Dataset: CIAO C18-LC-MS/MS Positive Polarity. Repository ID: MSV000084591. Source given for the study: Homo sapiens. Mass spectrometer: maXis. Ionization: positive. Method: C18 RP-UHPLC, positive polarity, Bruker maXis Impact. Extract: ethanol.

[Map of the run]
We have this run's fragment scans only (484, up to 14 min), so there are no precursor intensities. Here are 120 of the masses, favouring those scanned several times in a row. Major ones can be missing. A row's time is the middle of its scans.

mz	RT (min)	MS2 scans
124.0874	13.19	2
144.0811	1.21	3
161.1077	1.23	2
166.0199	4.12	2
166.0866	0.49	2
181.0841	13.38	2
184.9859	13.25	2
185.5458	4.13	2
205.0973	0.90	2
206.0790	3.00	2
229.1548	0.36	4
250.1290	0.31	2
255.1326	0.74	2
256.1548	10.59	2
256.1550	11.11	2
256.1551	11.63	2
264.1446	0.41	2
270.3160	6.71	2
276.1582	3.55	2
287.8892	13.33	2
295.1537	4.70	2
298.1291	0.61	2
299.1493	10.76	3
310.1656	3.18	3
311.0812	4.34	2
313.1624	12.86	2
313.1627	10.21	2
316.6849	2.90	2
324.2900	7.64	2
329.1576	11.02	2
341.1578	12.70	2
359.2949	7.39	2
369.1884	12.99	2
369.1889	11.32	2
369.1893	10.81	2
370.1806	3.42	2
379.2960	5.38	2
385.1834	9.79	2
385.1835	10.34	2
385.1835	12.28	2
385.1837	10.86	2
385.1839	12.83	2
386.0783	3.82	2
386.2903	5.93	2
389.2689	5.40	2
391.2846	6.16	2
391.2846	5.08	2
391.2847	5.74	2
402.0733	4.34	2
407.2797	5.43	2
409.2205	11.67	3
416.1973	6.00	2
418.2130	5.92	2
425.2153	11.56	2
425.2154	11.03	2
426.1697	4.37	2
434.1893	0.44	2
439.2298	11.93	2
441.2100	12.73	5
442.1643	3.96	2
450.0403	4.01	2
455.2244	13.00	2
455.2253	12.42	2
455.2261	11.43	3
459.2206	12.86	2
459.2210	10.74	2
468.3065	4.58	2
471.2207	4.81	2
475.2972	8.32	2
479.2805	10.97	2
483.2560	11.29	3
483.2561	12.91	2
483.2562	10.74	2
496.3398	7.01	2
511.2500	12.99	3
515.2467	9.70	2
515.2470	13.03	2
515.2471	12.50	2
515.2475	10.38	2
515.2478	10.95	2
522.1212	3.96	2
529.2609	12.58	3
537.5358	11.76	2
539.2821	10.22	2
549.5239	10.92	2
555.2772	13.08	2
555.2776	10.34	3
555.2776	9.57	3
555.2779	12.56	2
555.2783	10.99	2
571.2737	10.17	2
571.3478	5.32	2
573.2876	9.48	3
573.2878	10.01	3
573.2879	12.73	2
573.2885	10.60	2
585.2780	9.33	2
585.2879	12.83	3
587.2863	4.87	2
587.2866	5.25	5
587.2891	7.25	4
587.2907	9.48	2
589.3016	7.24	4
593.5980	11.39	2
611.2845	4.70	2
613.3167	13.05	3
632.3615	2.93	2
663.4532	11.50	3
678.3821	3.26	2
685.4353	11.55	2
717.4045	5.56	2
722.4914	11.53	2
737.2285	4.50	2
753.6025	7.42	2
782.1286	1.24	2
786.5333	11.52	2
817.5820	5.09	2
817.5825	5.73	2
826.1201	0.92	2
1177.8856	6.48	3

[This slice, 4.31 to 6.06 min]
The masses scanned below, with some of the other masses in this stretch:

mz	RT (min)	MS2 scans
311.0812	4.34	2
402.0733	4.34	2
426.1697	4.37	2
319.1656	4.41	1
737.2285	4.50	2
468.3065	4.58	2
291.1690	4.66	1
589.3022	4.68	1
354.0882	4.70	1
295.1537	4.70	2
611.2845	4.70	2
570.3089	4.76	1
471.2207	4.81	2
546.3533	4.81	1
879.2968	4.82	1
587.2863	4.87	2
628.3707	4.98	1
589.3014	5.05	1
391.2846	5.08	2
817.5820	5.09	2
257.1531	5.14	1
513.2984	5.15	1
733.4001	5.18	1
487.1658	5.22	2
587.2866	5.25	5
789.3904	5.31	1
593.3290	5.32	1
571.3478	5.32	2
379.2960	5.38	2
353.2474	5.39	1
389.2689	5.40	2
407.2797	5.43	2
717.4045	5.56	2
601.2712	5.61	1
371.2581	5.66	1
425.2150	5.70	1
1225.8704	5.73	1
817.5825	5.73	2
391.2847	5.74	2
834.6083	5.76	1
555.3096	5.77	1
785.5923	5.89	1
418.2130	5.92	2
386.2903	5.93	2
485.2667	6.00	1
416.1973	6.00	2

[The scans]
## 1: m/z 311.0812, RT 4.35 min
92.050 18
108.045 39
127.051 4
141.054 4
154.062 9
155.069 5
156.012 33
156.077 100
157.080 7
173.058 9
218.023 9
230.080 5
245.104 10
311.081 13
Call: Likely Sulfadimethoxine, COc1cc(NS(=O)(=O)c2ccc(N)cc2)nc(OC)n1 (C12H14N4O4S, [M+H]+). Estimated probability 0.79. Class: Benzene and substituted derivatives.
Annotated peaks: 92.050 = C6H6N+ from *c1ccc(N)cc1; 108.045 = C6H6NO+; 127.051 = C5H7N2O2+; 154.062 = C6H8N3O2+ from *Nc1cc(OC)nc(OC)n1; 156.012 = C6H6NO2S+ from *S(=O)(=O)c1ccc(N)cc1; 156.077 = C6H10N3O2+ from *Nc1cc(OC)nc(OC)n1; 218.023 = C6H8N3O4S+ from *S(=O)(=O)Nc1cc(OC)nc(OC)n1; 245.104 = C12H13N4O2+; 311.081 = C12H15N4O4S+ (precursor)
Possible structures for C12H14N4O4S [M+H]+ (probability): Sulfadimethoxine, COc1cc(NS(=O)(=O)c2ccc(N)cc2)nc(OC)n1 (79%); sulphamoprine, COc1cc(OC)nc(NS(=O)(=O)c2ccc(N)cc2)n1 (9%); Sulfadoxine, COc1ncnc(NS(=O)(=O)c2ccc(N)cc2)c1OC (5%); other (7%)

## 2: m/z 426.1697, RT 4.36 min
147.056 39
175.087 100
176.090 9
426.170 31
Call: Neutral formula C22H24ClN5O2 ([M+H]+); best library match Domperidone, SMILES O=c1[nH]c2ccccc2n1CCCN1CCC(n2c(=O)[nH]c3cc(Cl)ccc32)CC1. Belongs to Benzimidazoles.
Annotated peaks: 147.056 = C8H7N2O+ from *Cn1c(=O)[nH]c2ccccc21; 175.087 = C10H11N2O+ from *CCCn1c(=O)[nH]c2ccccc21; 426.170 = C22H25ClN5O2+ (precursor)

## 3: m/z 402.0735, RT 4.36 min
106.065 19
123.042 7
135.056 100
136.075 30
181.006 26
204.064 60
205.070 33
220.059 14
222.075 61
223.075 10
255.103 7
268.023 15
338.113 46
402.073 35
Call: Likely Cc1c(OCC(F)(F)F)ccnc1CS(=O)(=O)c1nc2ccc(O)cc2[nH]1 (C16H14F3N3O4S, [M+H]+). Estimated probability 0.70. Class: Benzimidazoles.
Annotated peaks: 106.065 = C7H8N+; 135.056 = C7H7N2O+ from *c1nc2ccc(O)cc2[nH]1; 181.006 = C4H3F2N2O4+; 204.064 = C9H9F3NO+ from *Cc1nccc(OCC(F)(F)F)c1C; 338.113 = C16H15F3N3O2+; 402.073 = C16H15F3N3O4S+ (precursor)
Possible structures for C16H14F3N3O4S [M+H]+ (probability): Cc1c(OCC(F)(F)F)ccnc1CS(=O)(=O)c1nc2ccc(O)cc2[nH]1 (70%); Cc1c(OCC(F)(F)F)cc[n+]([O-])c1CS(=O)(=O)c1nc2ccccc2[nH]1 (4%); other (26%)

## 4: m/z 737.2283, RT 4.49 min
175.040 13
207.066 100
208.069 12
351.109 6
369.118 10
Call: C34H41O18+; most likely C34H42O19 as [M+H-H2O]+. No structure assigned. Estimated probability 0.95. Class: Cinnamic acids and derivatives.
Annotated peaks: 175.040 = C10H7O3+; 207.066 = C11H11O4+; 351.109 = C17H19O8+; 369.118 = C17H21O9+
Possible structures for C34H42O19 [M+H-H2O]+ (probability): 1,2-Disinapoylgentiobiose, COc1cc(C=CC(=O)OC2OC(COC3OC(CO)C(O)C(O)C3O)C(O)C(O)C2OC(=O)C=Cc2cc(OC)c(O)c(OC)c2)cc(OC)c1O (6%); 3',6-Disinapoylsucrose, COc1cc(C=CC(=O)OCC2OC(OC3(CO)OC(CO)C(O)C3OC(=O)C=Cc3cc(OC)c(O)c(OC)c3)C(O)C(O)C2O)cc(OC)c1O (6%); COc1cc(C=CC(=O)OCC2OC(CO)(OC3OC(CO)C(O)C(OC(=O)C=Cc4cc(OC)c(O)c(OC)c4)C3O)C(O)C2O)cc(OC)c1O (3%); other (85%)

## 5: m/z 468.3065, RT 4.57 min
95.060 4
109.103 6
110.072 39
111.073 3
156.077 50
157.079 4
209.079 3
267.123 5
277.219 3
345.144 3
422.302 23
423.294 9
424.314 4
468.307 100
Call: Composition C24H42N3O6+; not identified further. Estimated probability 0.97.
Annotated peaks: 95.060 = C5H7N2+; 110.072 = C5H8N3+; 156.077 = C6H10N3O2+; 267.123 = C14H19O5+; 422.302 = C23H40N3O4+; 468.307 = C24H42N3O6+ (precursor)
Possible structures for C24H41N3O6 [M+H]+ (probability): O=C(O)CCCCCCCCCCCCCCCC(O)C(=O)NC(Cc1cnc[nH]1)C(=O)O (in silico) (10%); CCCCCCCCC1OOC(CCCCCCCC(=O)NC(Cc2cnc[nH]2)C(=O)O)O1 (in silico) (5%); other (85%)

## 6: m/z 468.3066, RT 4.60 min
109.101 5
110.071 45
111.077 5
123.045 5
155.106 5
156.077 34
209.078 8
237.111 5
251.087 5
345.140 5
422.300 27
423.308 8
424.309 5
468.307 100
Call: C24H42N3O6+; most likely C24H41N3O6 as [M+H]+. No structure assigned. This scan alone may not settle the call. Estimated probability 0.71.
Annotated peaks: 109.101 = C8H13+; 110.071 = C5H8N3+; 155.106 = C9H15O2+; 156.077 = C6H10N3O2+; 468.307 = C24H42N3O6+ (precursor)

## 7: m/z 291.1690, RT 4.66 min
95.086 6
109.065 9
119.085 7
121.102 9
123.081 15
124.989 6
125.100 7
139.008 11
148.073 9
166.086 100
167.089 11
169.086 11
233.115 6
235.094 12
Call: Small ions: 109.065 C7H9O+, 95.086 C7H11+.

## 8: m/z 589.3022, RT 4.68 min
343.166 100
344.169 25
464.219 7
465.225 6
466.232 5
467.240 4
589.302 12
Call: [M+H]+ of C33H40N4O6; best candidate, uncertain: C=CC1=C(C)C(CC2=NC(=Cc3[nH]c(CC4NC(=O)C(C)=C4CC)c(C)c3CCC(=O)O)C(CCC(=O)O)=C2C)NC1=O. Estimated probability 0.59. Class: Tetrapyrroles and derivatives.
Annotated peaks: 343.166 = C19H23N2O4+; 464.219 = C26H30N3O5+; 589.302 = C33H41N4O6+ (precursor)
Possible structures for C33H40N4O6 [M+H]+ (probability): C=CC1=C(C)C(CC2=NC(=Cc3[nH]c(CC4NC(=O)C(C)=C4CC)c(C)c3CCC(=O)O)C(CCC(=O)O)=C2C)NC1=O (59%); other (41%)

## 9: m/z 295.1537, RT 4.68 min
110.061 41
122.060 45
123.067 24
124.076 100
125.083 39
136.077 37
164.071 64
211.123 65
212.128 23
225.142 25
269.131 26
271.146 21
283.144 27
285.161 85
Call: Small ions: 136.077 C8H10NO+, 125.083 C5H9N4+, 124.076 C7H10NO+, 122.060 C7H8NO+, 110.061 C6H8NO+.

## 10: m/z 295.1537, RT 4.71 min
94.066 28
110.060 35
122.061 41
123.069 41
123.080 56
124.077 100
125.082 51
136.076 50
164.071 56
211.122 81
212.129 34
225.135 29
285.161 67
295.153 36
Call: Tentative composition C16H23O5+. The call may need more than this one scan. Much of the strong signal is not assigned to this ion.

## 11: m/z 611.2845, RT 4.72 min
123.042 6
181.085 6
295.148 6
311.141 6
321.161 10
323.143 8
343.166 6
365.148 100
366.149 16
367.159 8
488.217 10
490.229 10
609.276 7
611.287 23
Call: Appears at about the same time as scan 8, and together they fit one molecule, C33H40N4O6, as [M+H]+ there and [M+Na]+ here. [M+Na]+ of C33H40N4O6; best candidate, uncertain: C=CC1=C(C)C(CC2=NC(=Cc3[nH]c(CC4NC(=O)C(C)=C4CC)c(C)c3CCC(=O)O)C(CCC(=O)O)=C2C)NC1=O. Estimated probability 0.53. Class: Tetrapyrroles and derivatives. Another ion of the same compound would help confirm this.
Annotated peaks: 295.148 = C23H19+; 311.141 = C21H20NaO+; 321.161 = C20H21N2O2+; 323.143 = C24H19O+; 365.148 = C19H22N2NaO4+; 367.159 = C14H24N4NaO6+; 488.217 = C26H31N3NaO5+; 611.287 = C33H40N4NaO6+ (precursor)

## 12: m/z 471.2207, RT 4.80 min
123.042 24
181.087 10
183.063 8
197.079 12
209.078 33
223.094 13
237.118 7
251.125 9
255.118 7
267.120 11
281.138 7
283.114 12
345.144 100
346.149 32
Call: No annotation.

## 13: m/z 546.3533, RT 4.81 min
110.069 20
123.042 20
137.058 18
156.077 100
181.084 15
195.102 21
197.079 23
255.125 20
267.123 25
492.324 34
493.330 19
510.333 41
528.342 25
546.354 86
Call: [M+H]+ of C30H47N3O6; a weak lead is His-CA, CC(CCC(=O)NC(Cc1cnc[nH]1)C(=O)O)C1CCC2C3C(O)CC4CC(O)CCC4(C)C3CC(O)C12C or something close to it. Estimated probability 0.66. Class: Steroids and steroid derivatives.
Annotated peaks: 156.077 = C6H10N3O2+; 267.123 = C14H19O5+; 492.324 = C30H42N3O3+; 493.330 = C27H45N2O6+; 510.333 = C30H44N3O4+; 546.354 = C30H48N3O6+ (precursor)
Possible structures for C30H47N3O6 [M+H]+ (probability): His-CA, CC(CCC(=O)NC(Cc1cnc[nH]1)C(=O)O)C1CCC2C3C(O)CC4CC(O)CCC4(C)C3CC(O)C12C (15%); other (85%)

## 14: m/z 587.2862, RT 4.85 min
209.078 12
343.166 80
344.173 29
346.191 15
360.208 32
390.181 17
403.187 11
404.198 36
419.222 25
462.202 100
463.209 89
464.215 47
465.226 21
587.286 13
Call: C33H39N4O6+; most likely C33H38N4O6 as [M+H]+. No structure assigned. Estimated probability 0.95. Class: Tetrapyrroles and derivatives.
Annotated peaks: 343.166 = C19H23N2O4+; 344.173 = C19H24N2O4+•; 346.191 = C22H24N3O+; 360.208 = C23H26N3O+; 390.181 = C20H26N2O6+•; 403.187 = C21H27N2O6+; 404.198 = C24H26N3O3+; 462.202 = C26H28N3O5+; 465.226 = C26H31N3O5+•; 587.286 = C33H39N4O6+ (precursor)

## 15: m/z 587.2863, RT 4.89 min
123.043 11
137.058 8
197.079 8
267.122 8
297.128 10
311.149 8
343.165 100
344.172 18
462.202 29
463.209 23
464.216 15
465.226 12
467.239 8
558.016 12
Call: C33H39N4O6+; most likely C33H38N4O6 as [M+H]+. No structure assigned. Estimated probability 0.91. Class: Tetrapyrroles and derivatives. This scan alone may not settle the call.
Annotated peaks: 297.128 = C22H17O+; 311.149 = C16H23O6+; 343.165 = C19H23N2O4+; 465.226 = C26H31N3O5+•

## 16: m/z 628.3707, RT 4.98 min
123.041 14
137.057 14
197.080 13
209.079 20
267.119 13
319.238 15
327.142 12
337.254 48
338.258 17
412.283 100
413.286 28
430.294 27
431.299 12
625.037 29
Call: Tentative composition C33H50N5O7+. Another ion of the same compound would help confirm this. Estimated probability 0.56.
Annotated peaks: 267.119 = C9H19N2O7+; 319.238 = C19H31N2O2+; 337.254 = C24H33O+; 412.283 = C21H38N3O5+

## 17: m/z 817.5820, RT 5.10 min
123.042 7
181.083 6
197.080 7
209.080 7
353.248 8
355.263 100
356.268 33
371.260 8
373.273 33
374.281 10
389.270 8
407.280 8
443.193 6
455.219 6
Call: Composition C48H81O10+; not identified further. Estimated probability 0.96.
Annotated peaks: 353.248 = C24H33O2+; 355.263 = C24H35O2+; 389.270 = C24H37O4+; 407.280 = C24H39O5+; 443.193 = C21H31O10+

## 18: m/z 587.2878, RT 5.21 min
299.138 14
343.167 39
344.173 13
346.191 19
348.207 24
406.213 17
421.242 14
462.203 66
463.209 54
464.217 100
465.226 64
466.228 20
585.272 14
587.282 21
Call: C33H39N4O6+; most likely C33H38N4O6 as [M+H]+. No structure assigned. Estimated probability 0.94. Class: Tetrapyrroles and derivatives.
Annotated peaks: 343.167 = C19H23N2O4+; 346.191 = C19H26N2O4+•; 348.207 = C22H26N3O+; 406.213 = C24H28N3O3+; 421.242 = C30H31NO+•; 462.203 = C26H28N3O5+; 465.226 = C26H31N3O5+•; 587.282 = C33H39N4O6+ (precursor)

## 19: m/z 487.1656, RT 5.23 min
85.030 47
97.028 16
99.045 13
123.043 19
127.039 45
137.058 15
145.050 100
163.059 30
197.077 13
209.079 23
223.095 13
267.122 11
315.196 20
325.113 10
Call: Composition C18H31O15+; not identified further.

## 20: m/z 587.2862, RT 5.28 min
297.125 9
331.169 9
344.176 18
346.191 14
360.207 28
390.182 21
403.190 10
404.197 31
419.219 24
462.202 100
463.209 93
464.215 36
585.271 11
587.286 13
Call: C33H39N4O6+; most likely C33H38N4O6 as [M+H]+. No structure assigned. Estimated probability 0.91. Class: Tetrapyrroles and derivatives.
Annotated peaks: 297.125 = C17H17N2O3+; 331.169 = C23H23O2+; 344.176 = C22H22N3O+; 346.191 = C22H24N3O+; 360.207 = C23H26N3O+; 390.182 = C23H24N3O3+; 404.197 = C24H26N3O3+; 419.219 = C22H31N2O6+; 462.202 = C26H28N3O5+; 587.286 = C33H39N4O6+ (precursor)
Possible structures for C33H38N4O6 [M+H]+ (probability): C=CC1=C(C)C(=O)NC1=CC1=NC(=Cc2[nH]c(CC3NC(=O)C(CC)=C3C)c(C)c2CCC(=O)O)C(CCC(=O)O)=C1C (in silico) (12%); other (88%)

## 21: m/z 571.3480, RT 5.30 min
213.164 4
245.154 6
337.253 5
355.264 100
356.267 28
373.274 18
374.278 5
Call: Composition C30H51O10+; not identified further. Much of the strong signal is not assigned to this ion.

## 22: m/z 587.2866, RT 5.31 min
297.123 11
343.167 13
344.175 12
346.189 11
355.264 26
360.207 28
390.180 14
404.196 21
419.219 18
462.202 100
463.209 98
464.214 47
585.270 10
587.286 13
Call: C33H39N4O6+; most likely C33H38N4O6 as [M+H]+. No structure assigned. Estimated probability 0.89. Class: Tetrapyrroles and derivatives.
Annotated peaks: 297.123 = C17H17N2O3+; 343.167 = C19H23N2O4+; 344.175 = C19H24N2O4+•; 346.189 = C19H26N2O4+•; 360.207 = C23H26N3O+; 390.180 = C20H26N2O6+•; 404.196 = C24H26N3O3+; 419.219 = C22H31N2O6+; 462.202 = C26H28N3O5+; 587.286 = C33H39N4O6+ (precursor)
Possible structures for C33H38N4O6 [M+H]+ (probability): C=CC1=C(C)C(=O)NC1=CC1=NC(=Cc2[nH]c(CC3NC(=O)C(CC)=C3C)c(C)c2CCC(=O)O)C(CCC(=O)O)=C1C (in silico) (12%); other (88%)

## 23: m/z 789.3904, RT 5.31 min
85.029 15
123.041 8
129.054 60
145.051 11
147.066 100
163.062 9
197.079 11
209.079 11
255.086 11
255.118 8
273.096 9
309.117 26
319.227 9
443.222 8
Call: [M+H]+ of C38H60O17; probably Dulcoside a, C=C1CC23CCC4C(C)(C(=O)OC5OC(CO)C(O)C(O)C5O)CCCC4(C)C2CCC1(OC1OC(CO)C(O)C(O)C1OC1OC(C)C(O)C(O)C1O)C3 or a near isomer. Estimated probability 0.83. Class: Prenol lipids.
Annotated peaks: 85.029 = C4H5O2+; 129.054 = C6H9O3+; 147.066 = C6H11O4+; 255.086 = C12H15O6+; 273.096 = C12H17O7+; 319.227 = C20H31O3+
Possible structures for C38H60O17 [M+H]+ (probability): Dulcoside a, C=C1CC23CCC4C(C)(C(=O)OC5OC(CO)C(O)C(O)C5O)CCCC4(C)C2CCC1(OC1OC(CO)C(O)C(O)C1OC1OC(C)C(O)C(O)C1O)C3 (37%); C=C1CC23CCC4C(C)(C(=O)O)CCCC4(C)C2CCC1(OC1OC(CO)C(O)C(OC2OC(CO)C(O)C(O)C2O)C1OC1OC(C)C(O)C(O)C1O)C3 (7%); other (56%)

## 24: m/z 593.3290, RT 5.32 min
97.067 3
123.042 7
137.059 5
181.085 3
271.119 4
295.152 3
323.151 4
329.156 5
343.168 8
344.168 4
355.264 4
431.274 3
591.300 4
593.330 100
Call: Composition C30H50NaO10+; not identified further. Estimated probability 0.92. Class: Steroids and steroid derivatives. Another ion of the same compound would help confirm this.
Annotated peaks: 271.119 = C13H19O6+; 295.152 = C14H24NaO5+; 355.264 = C24H35O2+; 593.330 = C30H50NaO10+ (precursor)

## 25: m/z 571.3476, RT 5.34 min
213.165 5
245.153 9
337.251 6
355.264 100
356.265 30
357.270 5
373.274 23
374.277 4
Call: Composition C30H51O10+; not identified further. Much of the strong signal is not assigned to this ion.

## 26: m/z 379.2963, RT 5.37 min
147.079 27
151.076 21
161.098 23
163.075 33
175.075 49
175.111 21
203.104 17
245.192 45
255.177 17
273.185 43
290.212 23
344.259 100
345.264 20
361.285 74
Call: Tentative composition C22H39N2O3+. Estimated probability 0.54.
Annotated peaks: 151.076 = C9H11O2+; 163.075 = C10H11O2+; 175.075 = C11H11O2+; 245.192 = C17H25O+; 290.212 = C18H28NO2+; 344.259 = C22H34NO2+; 361.285 = C22H37N2O2+

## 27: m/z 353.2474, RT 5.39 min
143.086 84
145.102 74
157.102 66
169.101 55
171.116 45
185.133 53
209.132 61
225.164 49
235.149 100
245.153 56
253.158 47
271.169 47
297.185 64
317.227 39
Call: Composition C24H33O2+; not identified further. Estimated probability 1.00. Class: Steroids and steroid derivatives. May be an in-source fragment.
Annotated peaks: 143.086 = C11H11+; 145.102 = C11H13+; 157.102 = C12H13+; 169.101 = C13H13+; 185.133 = C14H17+; 225.164 = C17H21+; 235.149 = C18H19+; 245.153 = C16H21O2+; 271.169 = C18H23O2+; 297.185 = C20H25O2+; 317.227 = C24H29+

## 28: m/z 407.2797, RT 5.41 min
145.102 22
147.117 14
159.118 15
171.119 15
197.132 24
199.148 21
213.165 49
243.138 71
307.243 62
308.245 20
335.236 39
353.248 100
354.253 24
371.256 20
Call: Level 2: 3-alpha-7-beta-12-keto | C24H38O5 | [M+H]+ | CC(CCC(=O)O)C1CCC2C3C(O)CC4CC(O)CCC4(C)C3CC(=O)C12C. Compound class: Steroids and steroid derivatives.
Annotated peaks: 145.102 = C11H13+; 147.117 = C11H15+; 159.118 = C12H15+; 197.132 = C15H17+; 199.148 = C15H19+; 213.165 = C16H21+; 307.243 = C23H31+; 353.248 = C24H33O2+

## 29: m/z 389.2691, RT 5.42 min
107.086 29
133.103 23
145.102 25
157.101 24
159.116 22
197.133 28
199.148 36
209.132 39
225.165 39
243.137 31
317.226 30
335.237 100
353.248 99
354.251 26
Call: Elutes with scan 28, and together they fit one molecule, C24H38O5, as [M+H]+ there and [M+H-H2O]+ here. Going by this scan only: Likely 7-Ketodeoxycholic acid, CC(CCC(=O)O)C1CCC2C3C(=O)CC4CC(O)CCC4(C)C3CC(O)C12C (C24H38O5, [M+H-H2O]+). Estimated probability 0.73. Class: Steroids and steroid derivatives.
Annotated peaks: 107.086 = C8H11+; 145.102 = C11H13+; 157.101 = C12H13+; 197.133 = C15H17+; 199.148 = C15H19+; 225.165 = C17H21+; 335.237 = C24H31O+; 353.248 = C24H33O2+
Possible structures (probability): 7-Ketodeoxycholic acid, CC(CCC(=O)O)C1CCC2C3C(=O)CC4CC(O)CCC4(C)C3CC(O)C12C as [M+H-H2O]+ (73%); 9(11),(5beta)-Cholenic acid-3alpha-ol-12-one, CC(CCC(=O)O)C1CCC2C3CCC4CC(O)CCC4(C)C3=CC(=O)C12C as [M+H]+ (4%); other (23%)

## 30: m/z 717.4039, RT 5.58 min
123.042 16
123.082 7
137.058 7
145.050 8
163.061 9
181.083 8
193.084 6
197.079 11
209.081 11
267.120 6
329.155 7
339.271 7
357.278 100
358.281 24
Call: C36H61O14+; most likely C36H60O14 as [M+H]+. No structure assigned. Estimated probability 0.76. Class: Steroids and steroid derivatives. This scan alone may not settle the call.
Annotated peaks: 145.050 = C6H9O4+; 163.061 = C6H11O5+; 329.155 = C23H21O2+; 357.278 = C24H37O2+

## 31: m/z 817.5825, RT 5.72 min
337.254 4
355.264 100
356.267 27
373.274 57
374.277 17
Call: Composition C48H81O10+; not identified further. Estimated probability 1.00. Class: Steroids and steroid derivatives.
Annotated peaks: 337.254 = C24H33O+; 355.264 = C24H35O2+; 373.274 = C24H37O3+

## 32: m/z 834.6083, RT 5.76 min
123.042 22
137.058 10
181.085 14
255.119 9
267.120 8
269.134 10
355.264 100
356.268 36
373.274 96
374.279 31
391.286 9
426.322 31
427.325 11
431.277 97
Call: Composition C48H84NO10+; not identified further. Estimated probability 0.97. Class: Steroids and steroid derivatives.
Annotated peaks: 355.264 = C24H35O2+; 373.274 = C24H37O3+; 391.286 = C24H39O4+; 426.322 = C24H44NO5+

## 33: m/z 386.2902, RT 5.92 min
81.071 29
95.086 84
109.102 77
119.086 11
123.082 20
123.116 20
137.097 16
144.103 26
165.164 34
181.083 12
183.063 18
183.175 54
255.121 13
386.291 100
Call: C21H40NO5+; most likely C21H39NO5 as [M+H]+. No structure assigned. Estimated probability 0.79.
Annotated peaks: 95.086 = C7H11+; 109.102 = C8H13+; 119.086 = C9H11+; 123.116 = C9H15+; 137.097 = C9H13O+; 144.103 = C7H14NO2+; 165.164 = C12H21+; 183.175 = C12H23O+; 386.291 = C21H40NO5+ (precursor)

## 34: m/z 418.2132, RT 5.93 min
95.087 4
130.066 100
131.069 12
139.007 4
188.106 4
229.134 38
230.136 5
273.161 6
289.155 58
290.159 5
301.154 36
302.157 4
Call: C25H28N3O3+; most likely C25H27N3O3 as [M+H]+. No structure assigned. Estimated probability 0.86.
Annotated peaks: 95.087 = C7H11+; 130.066 = C9H8N+; 229.134 = C14H17N2O+; 273.161 = C16H21N2O2+; 289.155 = C16H21N2O3+

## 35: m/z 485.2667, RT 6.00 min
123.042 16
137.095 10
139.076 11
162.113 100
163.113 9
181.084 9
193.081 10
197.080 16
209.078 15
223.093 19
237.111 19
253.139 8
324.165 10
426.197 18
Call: Small ions: 162.113 C7H16NO3+.

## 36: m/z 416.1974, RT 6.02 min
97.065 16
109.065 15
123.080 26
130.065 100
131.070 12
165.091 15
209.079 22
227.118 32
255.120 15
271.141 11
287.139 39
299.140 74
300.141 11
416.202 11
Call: Small ions: 130.065 C9H8N+, 109.065 C7H9O+, 97.065 C6H9O+.

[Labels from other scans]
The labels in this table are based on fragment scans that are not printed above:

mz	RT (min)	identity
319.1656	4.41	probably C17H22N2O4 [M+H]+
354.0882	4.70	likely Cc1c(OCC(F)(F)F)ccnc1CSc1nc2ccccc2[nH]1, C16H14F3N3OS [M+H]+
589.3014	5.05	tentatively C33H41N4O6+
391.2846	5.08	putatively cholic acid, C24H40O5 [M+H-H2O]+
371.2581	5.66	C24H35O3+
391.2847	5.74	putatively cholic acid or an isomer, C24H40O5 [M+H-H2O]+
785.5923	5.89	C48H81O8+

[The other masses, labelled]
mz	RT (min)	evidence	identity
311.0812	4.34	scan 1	likely Sulfadimethoxine, C12H14N4O4S [M+H]+, often an added standard
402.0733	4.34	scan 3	likely Cc1c(OCC(F)(F)F)ccnc1CS(=O)(=O)c1nc2ccc(O)cc2[nH]1, C16H14F3N3O4S [M+H]+
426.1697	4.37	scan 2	putatively Domperidone, C22H24ClN5O2 [M+H]+
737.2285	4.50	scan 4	probably C34H42O19 [M+H-H2O]+
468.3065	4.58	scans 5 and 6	probably C24H41N3O6 [M+H]+
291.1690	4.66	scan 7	unknown
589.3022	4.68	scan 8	tentatively C=CC1=C(C)C(CC2=NC(=Cc3[nH]c(CC4NC(=O)C(C)=C4CC)c(C)c3CCC(=O)O)C(CCC(=O)O)=C2C)NC1=O, C33H40N4O6 [M+H]+
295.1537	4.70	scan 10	tentatively C16H23O5+ (the spectrum may be mixed)
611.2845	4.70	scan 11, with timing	probably [M+Na]+ of the molecule that gives 589.3022 (C33H40N4O6)
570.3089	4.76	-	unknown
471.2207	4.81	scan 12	unknown
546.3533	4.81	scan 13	tentatively His-CA or an isomer, C30H47N3O6 [M+H]+
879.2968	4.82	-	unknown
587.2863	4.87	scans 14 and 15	probably C33H38N4O6 [M+H]+
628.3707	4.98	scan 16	tentatively C33H50N5O7+
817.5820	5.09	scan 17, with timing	probably [2M+H]+ of the molecule that gives 391.2846 (putatively cholic acid)
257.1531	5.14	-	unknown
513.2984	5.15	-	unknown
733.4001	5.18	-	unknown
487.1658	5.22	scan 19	probably C18H31O15+
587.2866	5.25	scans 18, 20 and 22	probably C33H38N4O6 [M+H]+
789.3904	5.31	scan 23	likely Dulcoside a or an isomer, C38H60O17 [M+H]+
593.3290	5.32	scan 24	probably C30H50NaO10+
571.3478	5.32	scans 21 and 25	probably C30H51O10+ (the spectrum may be mixed)
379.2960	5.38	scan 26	tentatively C22H39N2O3+
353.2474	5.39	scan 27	C24H33O2+
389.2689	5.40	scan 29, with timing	likely 7-Ketodeoxycholic acid, C24H38O5 [M+H-H2O]+, though it may just be [M+H-H2O]+ of the molecule that gives 407.2797 (putatively 3-alpha-7-beta-12-keto)
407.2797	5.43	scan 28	putatively 3-alpha-7-beta-12-keto, C24H38O5 [M+H]+
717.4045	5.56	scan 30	probably C36H60O14 [M+H]+
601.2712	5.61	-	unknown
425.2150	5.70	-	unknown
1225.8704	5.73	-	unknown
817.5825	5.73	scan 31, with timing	probably [2M+H]+ of the molecule that gives 391.2847 (putatively cholic acid or an isomer)
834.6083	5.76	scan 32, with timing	probably [2M+NH4]+ of the molecule that gives 391.2847 (putatively cholic acid or an isomer)
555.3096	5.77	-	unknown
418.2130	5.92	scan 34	probably C25H27N3O3 [M+H]+
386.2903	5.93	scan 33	probably C21H39NO5 [M+H]+
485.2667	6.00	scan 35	unknown
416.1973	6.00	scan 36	unknown

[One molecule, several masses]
- At 4.68 min, 2 masses probably come from one molecule, tentatively C=CC1=C(C)C(CC2=NC(=Cc3[nH]c(CC4NC(=O)C(C)=C4CC)c(C)c3CCC(=O)O)C(CCC(=O)O)=C2C)NC1=O (C33H40N4O6): 589.3022 [M+H]+ and 611.2845 [M+Na]+.
- At 5.08 min, 2 masses probably come from one molecule, putatively cholic acid (C24H40O5): 391.2846 [M+H-H2O]+ and 817.5820 [2M+H]+.
- At 5.74 min, 3 masses probably come from one molecule, putatively cholic acid or an isomer (C24H40O5): 391.2847 [M+H-H2O]+, 817.5825 [2M+H]+ and 834.6083 [2M+NH4]+.